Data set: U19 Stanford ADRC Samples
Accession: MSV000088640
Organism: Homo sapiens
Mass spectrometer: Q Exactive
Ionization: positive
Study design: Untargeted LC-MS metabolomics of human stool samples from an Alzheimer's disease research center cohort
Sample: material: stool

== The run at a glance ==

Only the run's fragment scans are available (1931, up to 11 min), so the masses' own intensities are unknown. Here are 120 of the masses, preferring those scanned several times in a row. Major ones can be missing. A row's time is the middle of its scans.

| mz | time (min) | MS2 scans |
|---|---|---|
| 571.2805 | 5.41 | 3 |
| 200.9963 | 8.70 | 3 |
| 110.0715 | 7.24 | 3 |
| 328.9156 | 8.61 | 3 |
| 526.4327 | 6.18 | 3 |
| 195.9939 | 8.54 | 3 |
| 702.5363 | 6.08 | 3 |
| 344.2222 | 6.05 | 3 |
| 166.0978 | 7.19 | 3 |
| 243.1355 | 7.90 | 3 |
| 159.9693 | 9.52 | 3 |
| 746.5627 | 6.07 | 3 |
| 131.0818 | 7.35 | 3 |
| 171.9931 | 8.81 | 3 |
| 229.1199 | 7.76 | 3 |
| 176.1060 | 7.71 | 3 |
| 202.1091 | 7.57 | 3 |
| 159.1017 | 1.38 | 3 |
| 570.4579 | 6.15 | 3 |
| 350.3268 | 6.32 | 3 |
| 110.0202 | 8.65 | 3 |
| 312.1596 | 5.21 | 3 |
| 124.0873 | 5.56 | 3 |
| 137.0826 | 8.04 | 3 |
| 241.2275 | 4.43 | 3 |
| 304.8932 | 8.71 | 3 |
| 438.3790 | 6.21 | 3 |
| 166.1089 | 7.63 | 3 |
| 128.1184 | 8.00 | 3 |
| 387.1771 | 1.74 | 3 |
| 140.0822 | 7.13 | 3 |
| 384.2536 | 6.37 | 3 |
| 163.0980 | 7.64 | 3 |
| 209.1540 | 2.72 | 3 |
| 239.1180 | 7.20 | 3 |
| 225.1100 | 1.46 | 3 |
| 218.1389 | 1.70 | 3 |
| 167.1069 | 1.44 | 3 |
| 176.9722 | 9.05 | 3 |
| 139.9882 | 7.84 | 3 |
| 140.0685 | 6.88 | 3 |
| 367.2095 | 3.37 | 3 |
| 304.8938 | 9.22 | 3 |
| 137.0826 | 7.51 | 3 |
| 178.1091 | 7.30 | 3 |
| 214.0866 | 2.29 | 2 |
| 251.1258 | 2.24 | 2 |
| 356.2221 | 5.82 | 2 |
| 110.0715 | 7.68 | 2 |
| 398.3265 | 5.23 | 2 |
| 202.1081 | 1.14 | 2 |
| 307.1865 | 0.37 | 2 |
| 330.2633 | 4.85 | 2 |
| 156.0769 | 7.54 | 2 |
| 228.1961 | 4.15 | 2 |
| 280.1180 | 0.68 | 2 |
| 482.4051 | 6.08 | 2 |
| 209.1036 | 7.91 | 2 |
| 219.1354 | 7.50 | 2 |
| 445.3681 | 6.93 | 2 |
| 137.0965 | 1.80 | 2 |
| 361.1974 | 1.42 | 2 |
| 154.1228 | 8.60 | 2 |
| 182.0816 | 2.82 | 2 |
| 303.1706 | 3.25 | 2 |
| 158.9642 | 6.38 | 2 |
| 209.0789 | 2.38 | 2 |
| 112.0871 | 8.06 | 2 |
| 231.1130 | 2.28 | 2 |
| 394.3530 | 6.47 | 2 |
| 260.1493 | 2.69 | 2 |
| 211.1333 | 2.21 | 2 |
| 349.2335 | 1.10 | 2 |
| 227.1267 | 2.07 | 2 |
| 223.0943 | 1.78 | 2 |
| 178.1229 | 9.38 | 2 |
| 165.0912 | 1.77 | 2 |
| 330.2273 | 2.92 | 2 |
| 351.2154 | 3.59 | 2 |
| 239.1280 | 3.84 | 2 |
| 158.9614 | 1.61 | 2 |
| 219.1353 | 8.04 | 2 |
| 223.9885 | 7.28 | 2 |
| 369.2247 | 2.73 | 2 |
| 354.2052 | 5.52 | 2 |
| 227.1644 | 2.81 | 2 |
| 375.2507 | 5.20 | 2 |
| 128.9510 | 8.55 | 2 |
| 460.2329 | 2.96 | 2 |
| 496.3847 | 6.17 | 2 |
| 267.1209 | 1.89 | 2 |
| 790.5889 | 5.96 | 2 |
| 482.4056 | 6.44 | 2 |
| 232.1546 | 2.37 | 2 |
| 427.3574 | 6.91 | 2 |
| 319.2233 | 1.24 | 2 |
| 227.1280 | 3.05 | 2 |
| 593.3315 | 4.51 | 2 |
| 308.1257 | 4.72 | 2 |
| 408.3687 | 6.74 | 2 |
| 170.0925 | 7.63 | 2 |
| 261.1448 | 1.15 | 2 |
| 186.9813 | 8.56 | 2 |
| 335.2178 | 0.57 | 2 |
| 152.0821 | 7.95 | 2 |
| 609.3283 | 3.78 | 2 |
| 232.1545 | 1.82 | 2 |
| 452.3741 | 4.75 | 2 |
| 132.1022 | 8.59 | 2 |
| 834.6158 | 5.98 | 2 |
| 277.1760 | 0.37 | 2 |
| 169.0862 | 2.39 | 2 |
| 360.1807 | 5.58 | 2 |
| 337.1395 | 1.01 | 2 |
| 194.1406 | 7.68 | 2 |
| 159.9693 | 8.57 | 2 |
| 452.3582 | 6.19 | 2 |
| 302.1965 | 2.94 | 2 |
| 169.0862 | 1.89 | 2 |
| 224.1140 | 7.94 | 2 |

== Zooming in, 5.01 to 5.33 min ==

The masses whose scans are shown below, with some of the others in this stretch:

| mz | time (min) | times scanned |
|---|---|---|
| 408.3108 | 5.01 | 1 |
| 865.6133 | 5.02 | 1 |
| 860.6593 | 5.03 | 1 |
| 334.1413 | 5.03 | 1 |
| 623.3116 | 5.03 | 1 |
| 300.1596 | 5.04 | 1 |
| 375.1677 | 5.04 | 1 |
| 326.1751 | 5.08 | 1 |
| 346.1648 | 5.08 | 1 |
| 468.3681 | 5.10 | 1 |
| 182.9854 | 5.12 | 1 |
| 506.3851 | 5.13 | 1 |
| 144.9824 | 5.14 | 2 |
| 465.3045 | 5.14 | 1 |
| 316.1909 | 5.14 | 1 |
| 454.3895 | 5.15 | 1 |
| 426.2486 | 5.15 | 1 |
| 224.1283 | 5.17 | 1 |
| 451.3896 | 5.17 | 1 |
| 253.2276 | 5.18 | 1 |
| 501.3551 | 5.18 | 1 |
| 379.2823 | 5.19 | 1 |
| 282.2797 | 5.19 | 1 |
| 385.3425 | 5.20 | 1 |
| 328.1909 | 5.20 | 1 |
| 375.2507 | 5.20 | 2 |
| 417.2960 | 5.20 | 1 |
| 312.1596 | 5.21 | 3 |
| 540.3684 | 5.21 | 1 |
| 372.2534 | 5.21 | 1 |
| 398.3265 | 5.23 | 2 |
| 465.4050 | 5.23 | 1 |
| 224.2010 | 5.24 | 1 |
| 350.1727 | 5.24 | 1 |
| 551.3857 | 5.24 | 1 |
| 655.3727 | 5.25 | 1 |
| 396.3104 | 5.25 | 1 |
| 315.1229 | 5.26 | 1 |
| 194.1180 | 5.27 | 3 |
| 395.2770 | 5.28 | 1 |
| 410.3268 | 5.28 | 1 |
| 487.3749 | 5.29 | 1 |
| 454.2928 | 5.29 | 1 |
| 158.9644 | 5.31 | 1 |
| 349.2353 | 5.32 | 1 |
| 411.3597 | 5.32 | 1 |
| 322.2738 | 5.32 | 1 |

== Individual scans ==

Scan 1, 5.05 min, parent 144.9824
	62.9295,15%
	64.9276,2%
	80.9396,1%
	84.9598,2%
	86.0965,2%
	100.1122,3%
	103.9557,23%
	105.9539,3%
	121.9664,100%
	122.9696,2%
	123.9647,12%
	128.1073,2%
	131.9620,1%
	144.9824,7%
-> Likely inorganic or metal-containing ion. Confidence 0.80.

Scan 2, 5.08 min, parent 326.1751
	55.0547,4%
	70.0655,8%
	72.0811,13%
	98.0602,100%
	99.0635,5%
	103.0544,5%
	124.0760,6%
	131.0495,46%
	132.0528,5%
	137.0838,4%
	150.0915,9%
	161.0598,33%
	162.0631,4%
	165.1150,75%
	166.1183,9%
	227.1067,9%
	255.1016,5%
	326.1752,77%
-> The ion is C20H24NO3+. Confidence 1.00. Likely class: Benzodioxoles.
Peak assignments: 70.0655 C4H8N+ | 72.0811 C4H10N+ | 98.0602 C5H8NO+ | 103.0544 C8H7+ | 124.0760 C7H10NO+ | 131.0495 C9H7O+ | 150.0915 C9H12NO+ | 161.0598 C10H9O2+ | 165.1150 C10H15NO+• | 227.1067 C15H15O2+ (loss of C5H9NO) | 255.1016 C16H15O3+ (loss of C4H9N) | 326.1752 C20H24NO3+ precursor

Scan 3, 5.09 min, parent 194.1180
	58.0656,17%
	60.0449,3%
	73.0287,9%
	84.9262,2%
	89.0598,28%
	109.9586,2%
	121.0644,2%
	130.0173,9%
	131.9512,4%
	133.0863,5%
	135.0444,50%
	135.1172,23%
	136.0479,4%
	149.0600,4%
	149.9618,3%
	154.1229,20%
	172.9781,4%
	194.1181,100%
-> Best ion formula, uncertain: C11H16NO2+. Confidence 0.64.
Peak assignments: 58.0656 C3H8N+ | 60.0449 C2H6NO+ | 73.0287 C3H5O2+ | 121.0644 C8H9O+ (loss of C3H7NO) | 135.0444 C8H7O2+ (loss of C3H9N) | 135.1172 C10H15+ (loss of CHNO2) | 149.0600 C9H9O2+ (loss of C2H7N) | 194.1181 C11H16NO2+ precursor
Possible structures for C11H16NO2 [M]+ (probability): (3-carboxyphenyl)methyl-trimethylazanium, C[N+](C)(C)Cc1cccc(C(=O)O)c1, p=37% | (4-carboxyphenyl)methyl-trimethylazanium, C[N+](C)(C)Cc1ccc(C(=O)O)cc1, p=11% | other, p=52%

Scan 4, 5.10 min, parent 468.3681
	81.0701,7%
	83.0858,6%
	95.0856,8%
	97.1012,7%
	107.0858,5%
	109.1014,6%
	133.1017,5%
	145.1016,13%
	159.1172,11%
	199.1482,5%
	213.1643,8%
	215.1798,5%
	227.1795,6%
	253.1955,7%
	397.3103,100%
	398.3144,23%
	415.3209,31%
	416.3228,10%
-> C27H46O5, [M+NH4]+: trihydroxycholestanoic acid or an isomer (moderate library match). CC(CCCC(C)C1CCC2C3C(O)CC4CC(O)CCC4(C)C3CC(O)C12C)C(=O)O.
Peak assignments: 81.0701 C6H9+ | 95.0856 C7H11+ | 97.1012 C7H13+ | 107.0858 C8H11+ | 109.1014 C8H13+ | 133.1017 C10H13+ | 145.1016 C11H13+ | 159.1172 C12H15+ | 199.1482 C15H19+ | 213.1643 C16H21+ | 215.1798 C16H23+ | 227.1795 C17H23+ | 253.1955 C19H25+ | 397.3103 C27H41O2+ | 415.3209 C27H43O3+ (loss of 2 H2O + NH3)

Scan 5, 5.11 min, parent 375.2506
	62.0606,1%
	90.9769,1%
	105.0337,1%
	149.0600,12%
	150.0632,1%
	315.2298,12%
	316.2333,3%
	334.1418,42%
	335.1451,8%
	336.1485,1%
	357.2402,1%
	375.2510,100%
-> C21H36NaO4+; most likely C21H36O4 as [M+Na]+. No structure assigned.

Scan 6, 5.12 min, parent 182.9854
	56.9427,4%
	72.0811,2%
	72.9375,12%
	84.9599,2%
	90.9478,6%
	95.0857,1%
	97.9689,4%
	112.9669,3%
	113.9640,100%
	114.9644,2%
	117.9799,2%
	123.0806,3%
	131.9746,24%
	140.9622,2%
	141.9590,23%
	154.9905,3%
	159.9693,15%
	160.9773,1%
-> Likely inorganic or metal-containing ion. Confidence 0.80.

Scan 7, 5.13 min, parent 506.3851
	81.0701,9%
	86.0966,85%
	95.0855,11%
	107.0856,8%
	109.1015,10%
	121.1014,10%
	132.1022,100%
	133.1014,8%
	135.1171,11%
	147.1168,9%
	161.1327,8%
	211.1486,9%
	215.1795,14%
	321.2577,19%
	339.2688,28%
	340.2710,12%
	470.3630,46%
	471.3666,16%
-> [M+H]+ of C30H51NO5; probably leucinodeoxycholic acid, CC(C)CC(NC(=O)CCC(C)C1CCC2C3CCC4CC(O)CCC4(C)C3CC(O)C12C)C(=O)O or a near isomer. Confidence 0.73. Likely class: Steroids and steroid derivatives.
Peak assignments: 81.0701 C6H9+ | 86.0966 C5H12N+ | 95.0855 C7H11+ | 107.0856 C8H11+ | 109.1015 C8H13+ | 121.1014 C9H13+ | 132.1022 C6H14NO2+ | 133.1014 C10H13+ | 135.1171 C10H15+ | 147.1168 C11H15+ | 161.1327 C12H17+ | 211.1486 C16H19+ | 215.1795 C16H23+ | 470.3630 C30H48NO3+ (loss of 2 H2O)

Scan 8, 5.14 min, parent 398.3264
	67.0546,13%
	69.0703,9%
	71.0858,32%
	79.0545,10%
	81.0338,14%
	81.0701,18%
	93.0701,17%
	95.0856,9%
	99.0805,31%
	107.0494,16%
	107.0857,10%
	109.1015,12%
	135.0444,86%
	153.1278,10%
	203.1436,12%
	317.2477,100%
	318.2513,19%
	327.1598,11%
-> C23H44NO4+; most likely C23H40O4 as [M+NH4]+. No structure assigned. Confidence 0.82.
Peak assignments: 67.0546 C5H7+ | 69.0703 C5H9+ | 71.0858 C5H11+ | 79.0545 C6H7+ | 81.0338 C5H5O+ | 81.0701 C6H9+ | 93.0701 C7H9+ | 95.0856 C7H11+ | 99.0805 C6H11O+ | 107.0494 C7H7O+ | 107.0857 C8H11+ | 109.1015 C8H13+ | 135.0444 C8H7O2+ | 153.1278 C10H17O+ | 203.1436 C14H19O+ | 317.2477 C21H33O2+

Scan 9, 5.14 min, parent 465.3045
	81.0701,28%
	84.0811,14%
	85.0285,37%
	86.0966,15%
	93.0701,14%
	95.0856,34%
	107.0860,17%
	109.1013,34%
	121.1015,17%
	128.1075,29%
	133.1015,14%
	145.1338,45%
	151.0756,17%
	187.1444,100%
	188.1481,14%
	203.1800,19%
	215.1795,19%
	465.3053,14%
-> Low-mass fragments fit 145.1338 C7H17N2O+, 133.1015 C10H13+, 128.1075 C7H14NO+, 121.1015 C9H13+, 109.1013 C8H13+, 107.0860 C8H11+, 95.0856 C7H11+, 93.0701 C7H9+, 86.0966 C5H12N+, 85.0285 C4H5O2+, 84.0811 C5H10N+, 81.0701 C6H9+.

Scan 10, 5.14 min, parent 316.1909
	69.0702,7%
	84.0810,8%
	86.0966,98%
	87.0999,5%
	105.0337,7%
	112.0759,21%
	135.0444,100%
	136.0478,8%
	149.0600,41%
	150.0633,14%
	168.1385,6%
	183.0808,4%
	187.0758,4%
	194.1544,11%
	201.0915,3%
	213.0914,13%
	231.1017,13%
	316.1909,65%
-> Level 3: C19H25NO3 | [M+H]+ | piperettine or isomer | O=C(CCCCC=Cc1ccc2c(c1)OCO2)N1CCCCC1.
Peak assignments: 84.0810 C5H10N+ | 86.0966 C5H12N+ | 112.0759 C6H10NO+ | 135.0444 C8H7O2+ | 187.0758 C12H11O2+ | 194.1544 C12H20NO+ | 213.0914 C14H13O2+ | 231.1017 C14H15O3+ (loss of C5H11N) | 316.1909 C19H26NO3+ precursor

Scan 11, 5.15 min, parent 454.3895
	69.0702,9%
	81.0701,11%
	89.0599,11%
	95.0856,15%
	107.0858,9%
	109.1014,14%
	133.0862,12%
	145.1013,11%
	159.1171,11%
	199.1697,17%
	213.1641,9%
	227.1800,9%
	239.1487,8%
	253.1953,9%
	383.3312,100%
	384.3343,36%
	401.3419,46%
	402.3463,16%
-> [M+NH4]+ of C27H48O4: 5beta-cholestane-3alpha,7alpha,12alpha,26-tetrol, CC(CO)CCCC(C)C1CCC2C3C(O)CC4CC(O)CCC4(C)C3CC(O)C12C, or an isomer much like it. Confidence 0.91.
Peak assignments: 69.0702 C5H9+ | 81.0701 C6H9+ | 95.0856 C7H11+ | 107.0858 C8H11+ | 109.1014 C8H13+ | 145.1013 C11H13+ | 159.1171 C12H15+ | 199.1697 C12H23O2+ | 213.1641 C16H21+ | 227.1800 C17H23+ | 383.3312 C27H43O+ | 401.3419 C27H45O2+ (loss of 2 H2O + NH3)
Possible structures for C27H48O4 [M+NH4]+ (probability): 5beta-cholestane-3alpha,7alpha,12alpha,26-tetrol, CC(CO)CCCC(C)C1CCC2C3C(O)CC4CC(O)CCC4(C)C3CC(O)C12C, p=41% | 5beta-Cholestane-3alpha,7alpha,12alpha,23-tetrol, CC(C)CC(O)CC(C)C1CCC2C3C(O)CC4CC(O)CCC4(C)C3CC(O)C12C, p=5% | Cholestane-3,7,12,25-tetrol, CC(CCCC(C)(C)O)C1CCC2C3C(O)CC4CC(O)CCC4(C)C3CC(O)C12C, p=4% | 5alpha-Cholestane-3alpha,7alpha,16alpha,26-tetrol, CC(CO)CCCC(C)C1C(O)CC2C3C(O)CC4CC(O)CCC4(C)C3CCC21C, p=4% | 5beta-cholestane-3alpha,7alpha,12alpha,24-tetrol, CC(C)C(O)CCC(C)C1CCC2C3C(O)CC4CC(O)CCC4(C)C3CC(O)C12C, p=3% | other, p=43%

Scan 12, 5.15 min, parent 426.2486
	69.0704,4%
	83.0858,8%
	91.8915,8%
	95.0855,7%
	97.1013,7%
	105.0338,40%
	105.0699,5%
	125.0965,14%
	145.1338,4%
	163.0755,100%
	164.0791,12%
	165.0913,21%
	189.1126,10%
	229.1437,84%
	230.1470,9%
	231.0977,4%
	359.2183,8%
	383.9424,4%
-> C22H36NO7+; most likely C22H32O7 as [M+NH4]+. No structure assigned. Confidence 0.86.
Peak assignments: 83.0858 C6H11+ | 95.0855 C7H11+ | 97.1013 C7H13+ | 105.0338 C7H5O+ | 105.0699 C8H9+ | 125.0965 C8H13O+ | 163.0755 C10H11O2+ | 165.0913 C10H13O2+ | 189.1126 C9H17O4+ | 229.1437 C12H21O4+

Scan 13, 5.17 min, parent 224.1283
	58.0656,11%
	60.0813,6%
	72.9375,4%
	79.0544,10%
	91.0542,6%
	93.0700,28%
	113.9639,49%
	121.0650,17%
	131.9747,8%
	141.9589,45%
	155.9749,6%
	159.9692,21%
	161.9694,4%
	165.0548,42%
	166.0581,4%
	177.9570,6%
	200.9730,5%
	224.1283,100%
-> The ion is C12H18NO3+.

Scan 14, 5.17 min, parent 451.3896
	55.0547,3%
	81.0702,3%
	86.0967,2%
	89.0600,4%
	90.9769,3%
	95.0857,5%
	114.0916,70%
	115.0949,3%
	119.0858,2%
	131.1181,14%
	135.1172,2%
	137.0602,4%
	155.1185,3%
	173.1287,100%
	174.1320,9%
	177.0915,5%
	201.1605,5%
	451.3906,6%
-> Best ion formula, uncertain: C27H51N2O3+. Confidence 0.79.
Peak assignments: 95.0857 C7H11+ | 114.0916 C6H12NO+ | 131.1181 C6H15N2O+ | 137.0602 C8H9O2+ | 173.1287 C8H17N2O2+ | 177.0915 C11H13O2+ | 201.1605 C10H21N2O2+ | 451.3906 C27H51N2O3+ precursor

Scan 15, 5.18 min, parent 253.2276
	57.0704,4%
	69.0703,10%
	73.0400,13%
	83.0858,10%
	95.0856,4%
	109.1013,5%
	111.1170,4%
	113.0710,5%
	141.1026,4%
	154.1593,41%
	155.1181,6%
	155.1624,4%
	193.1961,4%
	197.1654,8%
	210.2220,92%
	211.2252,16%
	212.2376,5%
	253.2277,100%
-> Best ion formula, uncertain: C15H29N2O+. Confidence 0.68.
Peak assignments: 57.0704 C4H9+ | 69.0703 C5H9+ | 73.0400 C2H5N2O+ | 83.0858 C6H11+ | 95.0856 C7H11+ | 109.1013 C8H13+ | 111.1170 C8H15+ | 113.0710 C5H9N2O+ | 141.1026 C7H13N2O+ | 154.1593 C10H20N+ (loss of C5H9NO) | 155.1181 C8H15N2O+ (loss of C7H14) | 193.1961 C14H25+ (loss of CH4N2O) | 197.1654 C11H21N2O+ (loss of C4H8) | 210.2220 C14H28N+ (loss of HNCO) | 253.2277 C15H29N2O+ precursor

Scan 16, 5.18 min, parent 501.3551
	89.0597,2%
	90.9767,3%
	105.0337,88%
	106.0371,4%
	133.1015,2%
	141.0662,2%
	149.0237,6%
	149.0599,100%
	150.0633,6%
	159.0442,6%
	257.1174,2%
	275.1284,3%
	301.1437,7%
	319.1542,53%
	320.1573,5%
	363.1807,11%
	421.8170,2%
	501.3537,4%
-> C29H50NaO5+; most likely C29H50O5 as [M+Na]+. No structure assigned. Confidence 0.74.
Peak assignments: 105.0337 C7H5O+ | 149.0237 C8H5O3+ | 149.0599 C9H9O2+ | 159.0442 C10H7O2+ | 501.3537 C29H50NaO5+ precursor
Possible structures for C29H50O5 [M+Na]+ (probability): 2-[2-(2-hexadecoxyethoxy)ethoxy]ethyl benzoate, CCCCCCCCCCCCCCCCOCCOCCOCCOC(=O)c1ccccc1, p=49% | other, p=51%

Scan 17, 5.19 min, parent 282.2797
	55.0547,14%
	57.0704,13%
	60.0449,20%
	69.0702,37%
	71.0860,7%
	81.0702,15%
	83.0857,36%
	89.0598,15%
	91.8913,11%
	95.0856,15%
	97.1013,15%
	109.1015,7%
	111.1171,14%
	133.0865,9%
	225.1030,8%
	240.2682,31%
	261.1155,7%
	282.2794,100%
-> The ion is C18H36NO+. Confidence 1.00.
Peak assignments: 55.0547 C4H7+ | 57.0704 C4H9+ | 60.0449 C2H6NO+ | 69.0702 C5H9+ | 71.0860 C5H11+ | 81.0702 C6H9+ | 83.0857 C6H11+ | 95.0856 C7H11+ | 97.1013 C7H13+ | 109.1015 C8H13+ | 111.1171 C8H15+ | 240.2682 C16H34N+ (loss of C2H2O) | 282.2794 C18H36NO+ precursor
Possible structures (probability): CCCCCCC=CCCCCCCCCNC(C)=O as [M+H]+ (in silico), p=8% | N-[(2S,3R)-3-hydroxyhexadecan-2-yl]acetamide, CCCCCCCCCCCCCC(O)C(C)NC(C)=O as [M+H-H2O]+, p=4% | other, p=88%

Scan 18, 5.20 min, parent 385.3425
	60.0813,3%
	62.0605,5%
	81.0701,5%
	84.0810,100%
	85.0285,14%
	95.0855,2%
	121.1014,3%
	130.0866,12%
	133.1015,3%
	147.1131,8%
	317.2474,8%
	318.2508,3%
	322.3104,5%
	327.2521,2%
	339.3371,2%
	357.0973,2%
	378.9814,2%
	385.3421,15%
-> C22H45N2O3+; most likely C22H44N2O3 as [M+H]+. No structure assigned. Confidence 0.94. Likely class: Carboxylic acids and derivatives.
Peak assignments: 62.0605 C2H8NO+ | 81.0701 C6H9+ | 84.0810 C5H10N+ | 85.0285 C4H5O2+ | 130.0866 C6H12NO2+ | 147.1131 C6H15N2O2+ | 322.3104 C21H40NO+ (loss of CH5NO2) | 385.3421 C22H45N2O3+ precursor
Possible structures for C22H44N2O3 [M+H]+ (probability): 2-amino-6-(hexadecanoylamino)hexanoic acid, CCCCCCCCCCCCCCCC(=O)NCCCCC(N)C(=O)O, p=18% | Lys-C16:0, CCCCCCCCCCCCCCCC(=O)NC(CCCCN)C(=O)O, p=12% | other, p=70%

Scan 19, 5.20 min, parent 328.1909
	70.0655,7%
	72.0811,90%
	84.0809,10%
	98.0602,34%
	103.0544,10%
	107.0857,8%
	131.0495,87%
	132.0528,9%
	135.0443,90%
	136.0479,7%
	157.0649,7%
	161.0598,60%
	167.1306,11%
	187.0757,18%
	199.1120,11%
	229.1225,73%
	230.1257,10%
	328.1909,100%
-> The ion is C20H26NO3+. Confidence 1.00. Likely class: Benzodioxoles.
Peak assignments: 70.0655 C4H8N+ | 72.0811 C4H10N+ | 84.0809 C5H10N+ | 98.0602 C5H8NO+ | 103.0544 C8H7+ | 107.0857 C8H11+ | 131.0495 C9H7O+ | 135.0443 C8H7O2+ | 157.0649 C11H9O+ | 161.0598 C10H9O2+ | 187.0757 C12H11O2+ | 199.1120 C14H15O+ | 229.1225 C15H17O2+ (loss of C5H9NO) | 328.1909 C20H26NO3+ precursor

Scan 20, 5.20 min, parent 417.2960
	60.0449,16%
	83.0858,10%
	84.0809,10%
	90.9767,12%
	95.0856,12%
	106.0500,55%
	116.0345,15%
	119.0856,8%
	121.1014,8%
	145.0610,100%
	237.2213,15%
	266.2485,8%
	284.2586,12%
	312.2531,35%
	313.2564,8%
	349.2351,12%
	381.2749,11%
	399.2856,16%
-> C21H41N2O6+; most likely C21H40N2O6 as [M+H]+. No structure assigned. Confidence 0.96. Likely class: Carboxylic acids and derivatives.
Peak assignments: 60.0449 C2H6NO+ | 83.0858 C6H11+ | 84.0809 C5H10N+ | 95.0856 C7H11+ | 106.0500 C3H8NO3+ | 116.0345 C4H6NO3+ | 119.0856 C9H11+ | 121.1014 C9H13+ | 145.0610 C5H9N2O3+ | 237.2213 C16H29O+ | 266.2485 C17H32NO+ | 284.2586 C17H34NO2+ | 312.2531 C18H34NO3+ | 349.2351 C16H33N2O6+ (loss of C5H8) | 381.2749 C21H37N2O4+ (loss of 2 H2O) | 399.2856 C21H39N2O5+ (loss of H2O)
Possible structures for C21H40N2O6 [M+H]+ (probability): CCCCCCCCCCCCCC(O)CC(=O)NCC(=O)NC(CO)C(=O)O (in silico), p=15% | CC(C)CCCCCCCCCCC(O)CC(=O)NCC(=O)NC(CO)C(=O)O (in silico), p=6% | other, p=79%

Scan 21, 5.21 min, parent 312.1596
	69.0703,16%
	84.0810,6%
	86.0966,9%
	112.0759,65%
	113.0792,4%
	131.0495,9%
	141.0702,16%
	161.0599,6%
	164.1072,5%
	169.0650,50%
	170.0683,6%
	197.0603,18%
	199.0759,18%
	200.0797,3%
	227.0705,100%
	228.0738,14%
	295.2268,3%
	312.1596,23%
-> Likely Piperettine, O=C(C=CC=CC=Cc1ccc2c(c1)OCO2)N1CCCCC1 (C19H21NO3, [M+H]+). Confidence 0.72. Likely class: Benzodioxoles.
Peak assignments: 69.0703 C5H9+ | 84.0810 C5H10N+ tetrahydropyridinium (piperidine type) | 86.0966 C5H12N+ (piece *N1CCCCC1) | 112.0759 C6H10NO+ (piece *C(=O)N1CCCCC1) | 131.0495 C9H7O+ | 141.0702 C11H9+ | 161.0599 C10H9O2+ | 164.1072 C10H14NO+ (piece *C=CC=CC(=O)N1CCCCC1) | 169.0650 C12H9O+ | 197.0603 C13H9O2+ | 199.0759 C13H11O2+ (piece *C=CC=CC=Cc1ccc2c(c1)OCO2) | 227.0705 C14H11O3+ (piece *C(=O)C=CC=CC=Cc1ccc2c(c1)OCO2) | 312.1596 C19H22NO3+ precursor
Possible structures for C19H21NO3 [M+H]+ (probability): Piperettine, O=C(C=CC=CC=Cc1ccc2c(c1)OCO2)N1CCCCC1, p=72% | other, p=28%

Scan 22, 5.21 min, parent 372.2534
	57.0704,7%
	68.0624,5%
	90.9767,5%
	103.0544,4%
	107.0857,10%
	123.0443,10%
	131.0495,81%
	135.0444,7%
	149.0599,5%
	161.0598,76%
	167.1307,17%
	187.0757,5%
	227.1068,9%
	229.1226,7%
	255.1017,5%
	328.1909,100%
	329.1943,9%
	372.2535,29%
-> C23H34NO3+; most likely C23H33NO3 as [M+H]+. No structure assigned. Confidence 0.94.
Peak assignments: 57.0704 C4H9+ | 103.0544 C8H7+ | 107.0857 C8H11+ | 123.0443 C7H7O2+ | 131.0495 C9H7O+ | 135.0444 C8H7O2+ | 149.0599 C9H9O2+ | 161.0598 C10H9O2+ | 187.0757 C12H11O2+ | 227.1068 C15H15O2+ | 229.1226 C15H17O2+ | 328.1909 C20H26NO3+ (loss of C3H8) | 372.2535 C23H34NO3+ precursor
Possible structures for C23H33NO3 [M+H]+ (probability): CC(C)CNC(=O)C=CC=CCCCCCCC=Cc1ccc(O)c(O)c1 (in silico), p=12% | CC(C)CNC(=O)C=CCCCCCCCC=Cc1ccc2c(c1)OCO2, p=4% | O=C(C=CCCCCCCCCC=Cc1ccc(O)c(O)c1)N1CCCC1 (in silico), p=3% | other, p=81%

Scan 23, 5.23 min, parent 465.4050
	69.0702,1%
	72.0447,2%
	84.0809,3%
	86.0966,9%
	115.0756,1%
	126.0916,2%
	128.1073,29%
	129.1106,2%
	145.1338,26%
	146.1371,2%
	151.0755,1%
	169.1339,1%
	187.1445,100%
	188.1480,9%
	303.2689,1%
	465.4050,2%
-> Ion C28H53N2O3+; neutral C28H52N2O3, RDBE 4; structure open.
Peak assignments: 86.0966 C5H12N+ | 128.1073 C7H14NO+ | 145.1338 C7H17N2O+ | 187.1445 C9H19N2O2+ | 465.4050 C28H53N2O3+ precursor

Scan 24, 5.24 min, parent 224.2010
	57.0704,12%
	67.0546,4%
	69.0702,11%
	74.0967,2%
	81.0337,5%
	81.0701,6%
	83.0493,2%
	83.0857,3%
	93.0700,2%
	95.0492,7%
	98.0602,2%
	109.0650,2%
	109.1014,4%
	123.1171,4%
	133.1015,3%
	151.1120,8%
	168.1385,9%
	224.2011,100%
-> Level 2: Pellitorine | C14H25NO | [M+H]+ | CCCCCC=CC=CC(=O)NCC(C)C. Class: Lipids and lipid-like molecules / Fatty Acyls.
Peak assignments: 57.0704 C4H9+ | 67.0546 C5H7+ | 69.0702 C5H9+ | 74.0967 C4H12N+ (piece *NCC(C)C) | 81.0337 C5H5O+ | 81.0701 C6H9+ | 83.0493 C5H7O+ | 83.0857 C6H11+ | 93.0700 C7H9+ | 95.0492 C6H7O+ | 98.0602 C5H8NO+ | 109.0650 C7H9O+ | 109.1014 C8H13+ | 123.1171 C9H15+ (piece *C=CC=CCCCCC) | 151.1120 C10H15O+ (piece *C(=O)C=CC=CCCCCC) | 168.1385 C10H18NO+ (loss of C4H8) | 224.2011 C14H26NO+ precursor

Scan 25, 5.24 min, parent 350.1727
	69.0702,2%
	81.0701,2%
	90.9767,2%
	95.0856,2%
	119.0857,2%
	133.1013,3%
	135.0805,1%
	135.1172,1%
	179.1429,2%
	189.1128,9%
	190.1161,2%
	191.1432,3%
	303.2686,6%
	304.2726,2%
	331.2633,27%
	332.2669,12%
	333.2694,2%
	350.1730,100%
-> The ion is C20H25NNaO3+. This ion alone may not settle the call.

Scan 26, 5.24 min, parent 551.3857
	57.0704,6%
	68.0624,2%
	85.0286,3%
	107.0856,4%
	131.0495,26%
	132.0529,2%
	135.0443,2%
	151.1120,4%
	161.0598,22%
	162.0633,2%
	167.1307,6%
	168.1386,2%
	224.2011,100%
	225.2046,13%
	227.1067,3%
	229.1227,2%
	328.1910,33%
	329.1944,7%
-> Low-mass fragments fit 57.0704 C4H9+. Formula candidates: C34H51N2O4+, score 0.21.

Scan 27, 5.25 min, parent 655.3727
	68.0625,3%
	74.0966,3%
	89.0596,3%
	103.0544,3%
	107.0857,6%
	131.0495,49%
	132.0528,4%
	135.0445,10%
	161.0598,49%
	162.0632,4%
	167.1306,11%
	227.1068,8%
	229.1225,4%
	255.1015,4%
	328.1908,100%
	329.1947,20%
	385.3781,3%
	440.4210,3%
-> The ion is C40H51N2O6+. Confidence 0.95. Likely class: Benzodioxoles.
Peak assignments: 107.0857 C8H11+ | 131.0495 C9H7O+ | 135.0445 C8H7O2+ | 161.0598 C10H9O2+ | 227.1068 C15H15O2+ | 229.1225 C15H17O2+ | 328.1908 C20H26NO3+

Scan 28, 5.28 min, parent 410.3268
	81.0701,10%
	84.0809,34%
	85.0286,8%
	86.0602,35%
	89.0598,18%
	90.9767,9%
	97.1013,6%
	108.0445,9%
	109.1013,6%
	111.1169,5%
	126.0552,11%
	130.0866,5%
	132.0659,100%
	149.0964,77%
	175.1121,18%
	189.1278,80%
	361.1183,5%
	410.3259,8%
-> C24H44NO4+; most likely C24H43NO4 as [M+H]+. No structure assigned. Confidence 0.79. Likely class: Carboxylic acids and derivatives.
Peak assignments: 81.0701 C6H9+ | 84.0809 C5H10N+ | 85.0286 C4H5O2+ | 86.0602 C4H8NO+ | 97.1013 C7H13+ | 108.0445 C6H6NO+ | 109.1013 C8H13+ | 111.1169 C8H15+ | 126.0552 C6H8NO2+ | 130.0866 C6H12NO2+ | 132.0659 C5H10NO3+ | 149.0964 C10H13O+ | 175.1121 C12H15O+ | 189.1278 C13H17O+ | 410.3259 C24H44NO4+ precursor

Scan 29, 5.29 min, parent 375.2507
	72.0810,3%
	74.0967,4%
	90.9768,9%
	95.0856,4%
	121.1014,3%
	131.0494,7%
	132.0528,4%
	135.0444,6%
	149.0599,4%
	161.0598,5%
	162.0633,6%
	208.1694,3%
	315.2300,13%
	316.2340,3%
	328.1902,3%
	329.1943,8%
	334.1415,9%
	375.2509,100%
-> Best ion formula, uncertain: C21H36NaO4+.

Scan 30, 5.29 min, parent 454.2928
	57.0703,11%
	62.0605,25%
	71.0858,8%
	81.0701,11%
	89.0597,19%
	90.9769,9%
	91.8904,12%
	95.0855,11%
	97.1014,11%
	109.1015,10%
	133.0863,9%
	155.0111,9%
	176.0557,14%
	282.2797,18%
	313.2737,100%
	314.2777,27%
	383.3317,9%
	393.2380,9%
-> LPE 16:0, C21H44NO7P, [M+H]+; lysophosphatidylethanolamine by its class-specific fragments.
Peak assignments: 57.0703 C4H9+ | 62.0605 C2H8NO+ | 71.0858 C5H11+ | 81.0701 C6H9+ | 89.0597 C4H9O2+ | 95.0855 C7H11+ | 97.1014 C7H13+ | 109.1015 C8H13+ | 133.0863 C6H13O3+ | 155.0111 C3H8O5P+ | 282.2797 C18H36NO+ | 313.2737 C19H37O3+

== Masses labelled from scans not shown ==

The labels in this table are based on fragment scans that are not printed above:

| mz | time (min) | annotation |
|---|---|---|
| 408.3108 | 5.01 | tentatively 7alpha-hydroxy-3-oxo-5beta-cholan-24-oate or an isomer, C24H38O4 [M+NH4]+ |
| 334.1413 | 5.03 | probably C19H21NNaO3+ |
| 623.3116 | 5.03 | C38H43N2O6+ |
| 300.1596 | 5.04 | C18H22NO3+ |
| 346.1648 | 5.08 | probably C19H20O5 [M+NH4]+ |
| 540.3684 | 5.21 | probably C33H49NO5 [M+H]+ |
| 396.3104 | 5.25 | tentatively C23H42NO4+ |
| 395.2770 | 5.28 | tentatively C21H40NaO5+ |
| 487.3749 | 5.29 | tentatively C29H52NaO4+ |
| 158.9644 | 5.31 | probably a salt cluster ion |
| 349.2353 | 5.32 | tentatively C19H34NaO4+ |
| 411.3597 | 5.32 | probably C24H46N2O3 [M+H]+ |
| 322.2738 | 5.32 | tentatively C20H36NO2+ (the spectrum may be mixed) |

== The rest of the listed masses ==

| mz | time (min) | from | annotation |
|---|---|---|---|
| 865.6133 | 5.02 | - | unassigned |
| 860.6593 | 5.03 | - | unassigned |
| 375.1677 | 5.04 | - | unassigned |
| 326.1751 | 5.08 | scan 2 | C20H24NO3+ |
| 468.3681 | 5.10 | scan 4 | tentatively trihydroxycholestanoic acid or an isomer, C27H46O5 [M+NH4]+ |
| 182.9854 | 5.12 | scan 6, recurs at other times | probably an inorganic or metal-containing ion (perhaps background, or a peak's tail) |
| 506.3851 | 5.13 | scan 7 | likely leucinodeoxycholic acid or an isomer, C30H51NO5 [M+H]+ |
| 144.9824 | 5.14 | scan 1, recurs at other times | probably an inorganic or metal-containing ion (perhaps background, or a peak's tail) |
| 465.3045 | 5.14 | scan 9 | unassigned |
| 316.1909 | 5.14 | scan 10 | tentatively piperettine or an isomer, C19H25NO3 [M+H]+ |
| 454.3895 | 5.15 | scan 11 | 5beta-cholestane-3alpha,7alpha,12alpha,26-tetrol or an isomer, C27H48O4 [M+NH4]+ |
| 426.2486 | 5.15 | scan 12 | probably C22H32O7 [M+NH4]+ |
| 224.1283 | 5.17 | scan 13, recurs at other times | probably C12H18NO3+ (perhaps background, or a peak's tail) |
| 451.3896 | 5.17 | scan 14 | tentatively C27H51N2O3+ |
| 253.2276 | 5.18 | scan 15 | tentatively C15H29N2O+ |
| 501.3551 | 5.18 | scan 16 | probably C29H50O5 [M+Na]+ |
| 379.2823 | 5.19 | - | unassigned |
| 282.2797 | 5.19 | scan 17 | C18H36NO+ |
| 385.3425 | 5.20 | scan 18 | probably C22H44N2O3 [M+H]+ |
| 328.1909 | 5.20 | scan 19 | C20H26NO3+ |
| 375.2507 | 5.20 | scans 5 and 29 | probably C21H36O4 [M+Na]+ |
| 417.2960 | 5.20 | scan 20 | probably C21H40N2O6 [M+H]+ |
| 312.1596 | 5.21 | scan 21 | likely Piperettine, C19H21NO3 [M+H]+ |
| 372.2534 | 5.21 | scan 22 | probably C23H33NO3 [M+H]+ |
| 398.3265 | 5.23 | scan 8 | probably C23H40O4 [M+NH4]+ |
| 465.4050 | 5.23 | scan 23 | C28H53N2O3+ |
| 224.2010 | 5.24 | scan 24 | putatively Pellitorine, C14H25NO [M+H]+ |
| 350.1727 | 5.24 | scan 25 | probably C20H25NNaO3+ |
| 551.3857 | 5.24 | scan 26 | unassigned |
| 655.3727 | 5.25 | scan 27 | C40H51N2O6+ |
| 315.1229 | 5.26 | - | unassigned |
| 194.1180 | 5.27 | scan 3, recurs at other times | tentatively C11H16NO2+ (perhaps background, or a peak's tail) |
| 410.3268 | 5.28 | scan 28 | probably C24H43NO4 [M+H]+ |
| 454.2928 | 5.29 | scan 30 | LPE 16:0, C21H44NO7P [M+H]+ |